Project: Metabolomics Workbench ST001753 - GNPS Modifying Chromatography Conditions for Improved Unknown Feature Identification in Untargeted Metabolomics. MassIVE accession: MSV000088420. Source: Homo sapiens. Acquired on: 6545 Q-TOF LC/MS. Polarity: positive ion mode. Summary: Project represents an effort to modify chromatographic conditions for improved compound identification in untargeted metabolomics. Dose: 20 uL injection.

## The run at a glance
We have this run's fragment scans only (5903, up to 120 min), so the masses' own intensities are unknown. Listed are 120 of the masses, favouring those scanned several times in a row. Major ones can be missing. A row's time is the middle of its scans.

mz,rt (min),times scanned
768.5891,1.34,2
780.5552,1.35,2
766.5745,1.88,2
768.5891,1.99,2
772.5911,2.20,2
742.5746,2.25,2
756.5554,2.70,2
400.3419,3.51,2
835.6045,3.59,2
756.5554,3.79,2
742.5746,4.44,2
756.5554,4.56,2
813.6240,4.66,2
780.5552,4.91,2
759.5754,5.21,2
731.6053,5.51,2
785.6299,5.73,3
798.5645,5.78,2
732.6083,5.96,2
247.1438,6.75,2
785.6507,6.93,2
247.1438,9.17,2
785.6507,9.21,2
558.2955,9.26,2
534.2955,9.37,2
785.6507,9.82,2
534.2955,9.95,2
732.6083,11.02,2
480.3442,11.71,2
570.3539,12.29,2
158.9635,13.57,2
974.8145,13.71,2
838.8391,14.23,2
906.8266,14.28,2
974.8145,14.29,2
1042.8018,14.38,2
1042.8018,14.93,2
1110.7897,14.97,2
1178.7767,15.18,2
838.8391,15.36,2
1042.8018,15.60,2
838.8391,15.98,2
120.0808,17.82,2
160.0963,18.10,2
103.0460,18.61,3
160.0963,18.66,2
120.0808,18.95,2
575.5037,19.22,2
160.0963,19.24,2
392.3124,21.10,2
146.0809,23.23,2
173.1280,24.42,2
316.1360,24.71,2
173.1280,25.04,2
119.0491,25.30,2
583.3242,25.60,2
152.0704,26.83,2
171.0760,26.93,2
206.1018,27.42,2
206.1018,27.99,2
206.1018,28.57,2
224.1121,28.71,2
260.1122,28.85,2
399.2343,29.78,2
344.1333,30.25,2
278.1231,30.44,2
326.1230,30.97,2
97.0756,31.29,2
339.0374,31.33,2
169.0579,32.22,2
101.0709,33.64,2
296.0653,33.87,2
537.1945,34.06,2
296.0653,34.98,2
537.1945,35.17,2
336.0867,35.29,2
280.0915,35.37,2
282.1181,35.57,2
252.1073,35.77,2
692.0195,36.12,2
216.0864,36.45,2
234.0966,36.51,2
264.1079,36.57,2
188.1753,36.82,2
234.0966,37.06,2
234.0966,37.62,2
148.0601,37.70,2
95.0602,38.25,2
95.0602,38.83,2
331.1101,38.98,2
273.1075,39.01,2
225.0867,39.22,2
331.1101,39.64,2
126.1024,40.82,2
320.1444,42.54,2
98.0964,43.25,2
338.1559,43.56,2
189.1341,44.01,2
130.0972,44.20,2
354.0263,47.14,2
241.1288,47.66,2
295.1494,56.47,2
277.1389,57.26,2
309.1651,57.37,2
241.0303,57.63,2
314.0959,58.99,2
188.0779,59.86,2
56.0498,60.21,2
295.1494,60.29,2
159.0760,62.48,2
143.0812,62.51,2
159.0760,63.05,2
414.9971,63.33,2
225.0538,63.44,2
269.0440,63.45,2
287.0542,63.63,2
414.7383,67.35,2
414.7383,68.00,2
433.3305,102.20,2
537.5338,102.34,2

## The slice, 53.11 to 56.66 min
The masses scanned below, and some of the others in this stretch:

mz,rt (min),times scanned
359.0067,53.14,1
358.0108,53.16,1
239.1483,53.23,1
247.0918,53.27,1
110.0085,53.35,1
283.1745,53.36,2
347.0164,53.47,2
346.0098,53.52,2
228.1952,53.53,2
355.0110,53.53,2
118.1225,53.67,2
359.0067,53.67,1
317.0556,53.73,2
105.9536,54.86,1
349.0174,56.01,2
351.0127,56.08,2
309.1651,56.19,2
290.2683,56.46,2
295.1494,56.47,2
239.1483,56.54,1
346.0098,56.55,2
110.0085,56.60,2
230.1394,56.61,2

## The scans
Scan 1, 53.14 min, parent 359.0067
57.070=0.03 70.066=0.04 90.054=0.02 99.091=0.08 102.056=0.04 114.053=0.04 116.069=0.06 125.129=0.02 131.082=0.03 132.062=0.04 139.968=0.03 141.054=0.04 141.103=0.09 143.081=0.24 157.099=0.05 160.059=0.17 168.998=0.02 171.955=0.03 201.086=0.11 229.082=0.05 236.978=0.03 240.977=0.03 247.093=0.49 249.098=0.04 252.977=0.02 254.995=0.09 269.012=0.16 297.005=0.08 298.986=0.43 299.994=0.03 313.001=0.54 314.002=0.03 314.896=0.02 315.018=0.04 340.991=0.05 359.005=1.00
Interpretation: Neutral losses: CH2O2 to 313.001, C2H4O2 to 298.986. Fragments with one fitting formula: 102.056 C4H8NO2+, 99.091 C5H11N2+, 70.066 C4H8N+.

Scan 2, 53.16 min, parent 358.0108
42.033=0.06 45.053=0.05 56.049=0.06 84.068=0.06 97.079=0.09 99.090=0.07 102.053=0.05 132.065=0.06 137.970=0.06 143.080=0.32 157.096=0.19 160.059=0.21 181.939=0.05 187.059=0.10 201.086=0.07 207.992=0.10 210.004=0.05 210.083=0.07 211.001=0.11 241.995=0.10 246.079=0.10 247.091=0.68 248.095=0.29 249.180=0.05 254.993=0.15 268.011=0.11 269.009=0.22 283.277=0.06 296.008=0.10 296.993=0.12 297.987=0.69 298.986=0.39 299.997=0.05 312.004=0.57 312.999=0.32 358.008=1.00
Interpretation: Fragments with one fitting formula: 132.065 C5H10NO3+, 56.049 C3H6N+, 42.033 C2H4N+.

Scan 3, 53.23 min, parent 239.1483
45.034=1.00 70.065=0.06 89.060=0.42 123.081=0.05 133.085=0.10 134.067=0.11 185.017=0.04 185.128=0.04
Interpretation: [M+H]+ of C10H22O6; probably pentaethylene glycol, OCCOCCOCCOCCOCCO or a near isomer.
Peak formulas, by exact mass: 45.034 = C2H5O+ (C8H18O5 lost); 89.060 = C4H9O2+ (C6H14O4 lost); 123.081 = C8H11O+; 133.085 = C6H13O3+ (C4H10O3 lost)
Structure candidates for C10H22O6 [M+H]+, most likely first: pentaethylene glycol, OCCOCCOCCOCCOCCO, p=0.38; other, p=0.62

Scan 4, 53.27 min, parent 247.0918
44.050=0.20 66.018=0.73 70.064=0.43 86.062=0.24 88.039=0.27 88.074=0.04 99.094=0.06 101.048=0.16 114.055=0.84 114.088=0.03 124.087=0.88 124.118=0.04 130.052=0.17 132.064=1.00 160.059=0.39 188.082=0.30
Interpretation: Ion formula probably C9H15N2O6+. This scan alone may not settle the call.

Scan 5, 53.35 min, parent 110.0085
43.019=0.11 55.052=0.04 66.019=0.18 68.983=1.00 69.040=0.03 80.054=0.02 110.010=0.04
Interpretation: Likely inorganic or metal-containing ion.

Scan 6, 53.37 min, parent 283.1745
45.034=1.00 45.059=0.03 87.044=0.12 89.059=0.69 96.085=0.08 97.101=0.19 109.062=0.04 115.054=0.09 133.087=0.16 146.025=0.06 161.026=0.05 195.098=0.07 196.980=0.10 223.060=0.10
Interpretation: Tentatively Hexaethylene glycol, OCCOCCOCCOCCOCCOCCO (C12H26O7, [M+H]+).
Peak formulas, by exact mass: 45.034 = C2H5O+; 87.044 = C4H7O2+; 89.059 = C4H9O2+ (C8H18O5 lost); 97.101 = C7H13+; 115.054 = C9H7+
Structure candidates for C12H26O7 [M+H]+, most likely first: Hexaethylene glycol, OCCOCCOCCOCCOCCOCCO, p=0.66; other, p=0.34

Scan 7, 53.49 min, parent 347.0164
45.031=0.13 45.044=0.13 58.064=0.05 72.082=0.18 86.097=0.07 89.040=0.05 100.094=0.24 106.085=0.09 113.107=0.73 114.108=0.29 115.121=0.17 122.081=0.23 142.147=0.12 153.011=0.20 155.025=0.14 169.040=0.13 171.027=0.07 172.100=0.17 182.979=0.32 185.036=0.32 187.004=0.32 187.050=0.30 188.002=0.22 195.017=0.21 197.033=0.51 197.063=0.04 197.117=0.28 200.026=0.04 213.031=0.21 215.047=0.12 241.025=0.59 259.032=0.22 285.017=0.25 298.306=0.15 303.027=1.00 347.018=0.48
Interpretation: Neutral losses: CO2 to 303.027. Fragments with one fitting formula: 122.081 C4H12NO3+, 113.107 C6H13N2+, 86.097 C5H12N+, 72.082 C4H10N+.

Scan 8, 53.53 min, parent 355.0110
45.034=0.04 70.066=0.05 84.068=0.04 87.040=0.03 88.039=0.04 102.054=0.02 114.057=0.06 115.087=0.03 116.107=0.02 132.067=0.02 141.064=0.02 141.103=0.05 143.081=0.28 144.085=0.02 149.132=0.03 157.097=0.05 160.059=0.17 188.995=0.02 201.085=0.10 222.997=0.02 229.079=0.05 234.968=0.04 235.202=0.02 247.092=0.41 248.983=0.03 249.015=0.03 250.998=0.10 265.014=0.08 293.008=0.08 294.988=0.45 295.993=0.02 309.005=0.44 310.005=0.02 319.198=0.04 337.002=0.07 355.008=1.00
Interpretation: Neutral losses: H2O to 337.002, CH2O2 to 309.005. Fragments with one fitting formula: 149.132 C11H17+, 143.081 C6H11N2O2+, 115.087 C5H11N2O+, 88.039 C3H6NO2+, 45.034 C2H5O+.

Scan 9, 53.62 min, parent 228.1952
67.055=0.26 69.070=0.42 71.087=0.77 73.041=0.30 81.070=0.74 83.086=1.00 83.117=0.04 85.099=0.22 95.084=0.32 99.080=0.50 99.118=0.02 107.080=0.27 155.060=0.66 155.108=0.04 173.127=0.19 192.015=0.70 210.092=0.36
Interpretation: The ion is C13H26NO2+.

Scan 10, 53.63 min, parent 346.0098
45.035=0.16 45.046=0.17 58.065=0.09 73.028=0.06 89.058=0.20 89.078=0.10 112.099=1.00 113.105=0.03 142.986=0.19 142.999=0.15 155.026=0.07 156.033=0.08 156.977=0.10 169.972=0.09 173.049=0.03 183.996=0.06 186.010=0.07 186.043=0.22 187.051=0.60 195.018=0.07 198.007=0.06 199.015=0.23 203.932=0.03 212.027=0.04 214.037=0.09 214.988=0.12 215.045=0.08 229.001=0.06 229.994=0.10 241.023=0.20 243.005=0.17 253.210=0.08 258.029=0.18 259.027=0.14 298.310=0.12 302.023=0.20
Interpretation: Fragments with one fitting formula: 142.999 C5H3O5+, 73.028 C3H5O2+, 58.065 C3H8N+, 45.035 C2H5O+.

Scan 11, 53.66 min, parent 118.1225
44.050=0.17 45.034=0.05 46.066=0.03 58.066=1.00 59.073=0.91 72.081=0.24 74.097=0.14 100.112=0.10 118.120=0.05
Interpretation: Likely N,N-Diethylethanolamine, CCN(CC)CCO (C6H15NO, [M+H]+).
Peak formulas, by exact mass: 44.050 = C2H6N+ (C4H10O lost); 45.034 = C2H5O+ (C4H11N lost); 58.066 = C3H8N+ (C3H8O lost); 72.081 = C4H10N+ (C2H6O lost); 74.097 = C4H12N+ (C2H4O lost); 100.112 = C6H14N+ (H2O lost)
Structure candidates for C6H15NO [M+H]+, most likely first: N,N-Diethylethanolamine, CCN(CC)CCO, p=0.80; other, p=0.20

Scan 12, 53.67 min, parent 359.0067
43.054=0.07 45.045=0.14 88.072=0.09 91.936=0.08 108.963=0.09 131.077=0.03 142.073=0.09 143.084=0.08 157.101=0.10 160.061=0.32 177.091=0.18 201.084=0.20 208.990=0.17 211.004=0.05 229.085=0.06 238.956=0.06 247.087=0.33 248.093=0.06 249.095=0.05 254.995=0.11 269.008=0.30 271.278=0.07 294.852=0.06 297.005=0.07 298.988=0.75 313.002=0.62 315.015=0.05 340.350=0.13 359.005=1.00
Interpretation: Neutral losses: CH2O2 to 313.002, C2H4O2 to 298.988. Fragments with one fitting formula: 157.101 C12H13+, 43.054 C3H7+.

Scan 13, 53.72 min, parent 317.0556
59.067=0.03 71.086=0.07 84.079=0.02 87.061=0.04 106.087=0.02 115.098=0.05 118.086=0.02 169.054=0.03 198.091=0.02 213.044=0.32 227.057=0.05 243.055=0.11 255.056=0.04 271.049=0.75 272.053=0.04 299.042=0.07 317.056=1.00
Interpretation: Candidate ion formulas, none certain: C10H13N4O6S+ 0.18. Neutral losses: C2H2O3 to 243.055. Fragments with one fitting formula: 71.086 C5H11+.

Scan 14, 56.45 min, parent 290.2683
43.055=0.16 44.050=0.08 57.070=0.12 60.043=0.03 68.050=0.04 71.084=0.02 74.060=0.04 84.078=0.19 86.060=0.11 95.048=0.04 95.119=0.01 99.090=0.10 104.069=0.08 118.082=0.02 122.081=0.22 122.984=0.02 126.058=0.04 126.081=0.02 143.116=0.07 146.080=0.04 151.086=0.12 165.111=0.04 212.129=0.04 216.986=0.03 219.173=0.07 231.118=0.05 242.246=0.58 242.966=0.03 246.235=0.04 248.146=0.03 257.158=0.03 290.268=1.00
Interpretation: Ion formula probably C16H36NO3+.
Peak formulas, by exact mass: 43.055 = C3H7+; 44.050 = C2H6N+; 57.070 = C4H9+; 68.050 = C4H6N+; 74.060 = C3H8NO+; 86.060 = C4H8NO+; 122.081 = C4H12NO3+ (C12H24 lost); 242.246 = C15H32NO+ (CH4O2 lost); 290.268 = C16H36NO3+ precursor
Structure candidates, most likely first: 16-hydroxypalmitic acid, O=C(O)CCCCCCCCCCCCCCCO as [M+NH4]+, p=0.11; hydroxyhexadecanoate, CCCCCCCCCCCCCCC(O)C(=O)O as [M+NH4]+, p=0.09; N,N-bis(2-hydroxyethyl)dodecan-1-amine oxide, CCCCCCCCCCCC[N+]([O-])(CCO)CCO as [M+H]+, p=0.03; other, p=0.77

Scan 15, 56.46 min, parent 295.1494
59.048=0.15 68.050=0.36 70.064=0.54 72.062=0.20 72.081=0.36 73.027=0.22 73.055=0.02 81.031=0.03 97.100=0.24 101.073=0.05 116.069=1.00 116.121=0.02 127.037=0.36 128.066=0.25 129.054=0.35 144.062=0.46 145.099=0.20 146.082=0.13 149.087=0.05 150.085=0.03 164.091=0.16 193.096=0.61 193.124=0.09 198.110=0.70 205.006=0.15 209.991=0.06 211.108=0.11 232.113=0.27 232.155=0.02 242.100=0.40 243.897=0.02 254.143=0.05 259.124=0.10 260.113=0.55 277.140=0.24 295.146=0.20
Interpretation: Ion formula probably C11H23N2O7+. This scan alone may not settle the call.

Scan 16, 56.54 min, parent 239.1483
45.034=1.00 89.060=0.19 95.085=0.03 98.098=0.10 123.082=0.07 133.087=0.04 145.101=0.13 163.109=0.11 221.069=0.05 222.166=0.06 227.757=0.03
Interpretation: Tentatively pentaethylene glycol, OCCOCCOCCOCCOCCO (C10H22O6, [M+H]+). This scan alone may not settle the call.
Peak formulas, by exact mass: 45.034 = C2H5O+ (C8H18O5 lost); 89.060 = C4H9O2+ (C6H14O4 lost)
Structure candidates for C10H22O6 [M+H]+, most likely first: pentaethylene glycol, OCCOCCOCCOCCOCCO, p=0.61; other, p=0.39

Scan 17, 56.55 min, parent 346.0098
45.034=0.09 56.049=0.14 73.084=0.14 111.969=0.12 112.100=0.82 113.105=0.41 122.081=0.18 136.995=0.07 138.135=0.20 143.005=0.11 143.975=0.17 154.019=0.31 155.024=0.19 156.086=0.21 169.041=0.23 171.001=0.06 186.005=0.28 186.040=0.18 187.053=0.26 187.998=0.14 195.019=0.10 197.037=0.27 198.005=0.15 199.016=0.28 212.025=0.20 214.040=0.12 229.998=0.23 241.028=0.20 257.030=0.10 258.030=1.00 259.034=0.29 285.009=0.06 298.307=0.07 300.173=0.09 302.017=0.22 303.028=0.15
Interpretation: Fragments with one fitting formula: 122.081 C4H12NO3+, 56.049 C3H6N+, 45.034 C2H5O+.

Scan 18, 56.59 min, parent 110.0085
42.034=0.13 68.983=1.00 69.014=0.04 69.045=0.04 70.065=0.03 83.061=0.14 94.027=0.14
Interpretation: Unassigned.

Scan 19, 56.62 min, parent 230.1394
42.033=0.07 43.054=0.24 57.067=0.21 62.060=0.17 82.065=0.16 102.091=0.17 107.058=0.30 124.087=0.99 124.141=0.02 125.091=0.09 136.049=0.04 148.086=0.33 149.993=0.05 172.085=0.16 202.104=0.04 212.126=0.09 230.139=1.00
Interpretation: The ion is C12H16N5+. This scan alone may not settle the call.
Peak formulas, by exact mass: 42.033 = C2H4N+ (C10H12N4 lost); 43.054 = C3H7+ (C9H9N5 lost); 82.065 = C5H8N+ (C7H8N4 lost); 124.087 = C6H10N3+ (C6H6N2 lost); 148.086 = C8H10N3+ (C4H6N2 lost); 230.139 = C12H16N5+ precursor

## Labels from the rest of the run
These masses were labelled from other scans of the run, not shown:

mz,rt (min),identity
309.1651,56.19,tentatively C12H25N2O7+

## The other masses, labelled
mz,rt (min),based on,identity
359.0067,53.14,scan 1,unknown
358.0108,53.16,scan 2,unknown
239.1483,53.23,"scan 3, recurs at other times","likely pentaethylene glycol or an isomer, C10H22O6 [M+H]+, usually a lab contaminant (perhaps background, or a peak's tail)"
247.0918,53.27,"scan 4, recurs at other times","tentatively C9H15N2O6+ (perhaps background, or a peak's tail)"
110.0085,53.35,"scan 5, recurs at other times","probably an inorganic or metal-containing ion (perhaps background, or a peak's tail)"
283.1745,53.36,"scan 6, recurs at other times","tentatively Hexaethylene glycol, C12H26O7 [M+H]+, usually a lab contaminant (perhaps background, or a peak's tail)"
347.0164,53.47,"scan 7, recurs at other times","unknown (perhaps background, or a peak's tail)"
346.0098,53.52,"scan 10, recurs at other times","unknown (perhaps background, or a peak's tail)"
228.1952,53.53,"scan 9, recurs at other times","probably C13H26NO2+ (perhaps background, or a peak's tail)"
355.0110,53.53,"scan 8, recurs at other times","unknown (perhaps background, or a peak's tail)"
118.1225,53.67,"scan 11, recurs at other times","likely N,N-Diethylethanolamine, C6H15NO [M+H]+, usually a lab contaminant (perhaps background, or a peak's tail)"
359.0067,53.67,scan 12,unknown
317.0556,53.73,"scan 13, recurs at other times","unknown (perhaps background, or a peak's tail)"
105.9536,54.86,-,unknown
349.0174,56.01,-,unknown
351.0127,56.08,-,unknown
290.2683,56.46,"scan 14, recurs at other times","tentatively C16H36NO3+ (perhaps background, or a peak's tail)"
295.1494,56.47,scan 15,tentatively C11H23N2O7+
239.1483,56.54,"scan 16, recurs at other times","tentatively pentaethylene glycol, C10H22O6 [M+H]+, usually a lab contaminant (perhaps background, or a peak's tail)"
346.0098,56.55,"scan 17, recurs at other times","unknown (perhaps background, or a peak's tail)"
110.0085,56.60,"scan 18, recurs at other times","unknown (perhaps background, or a peak's tail)"
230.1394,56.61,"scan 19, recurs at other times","probably C12H16N5+ (perhaps background, or a peak's tail)"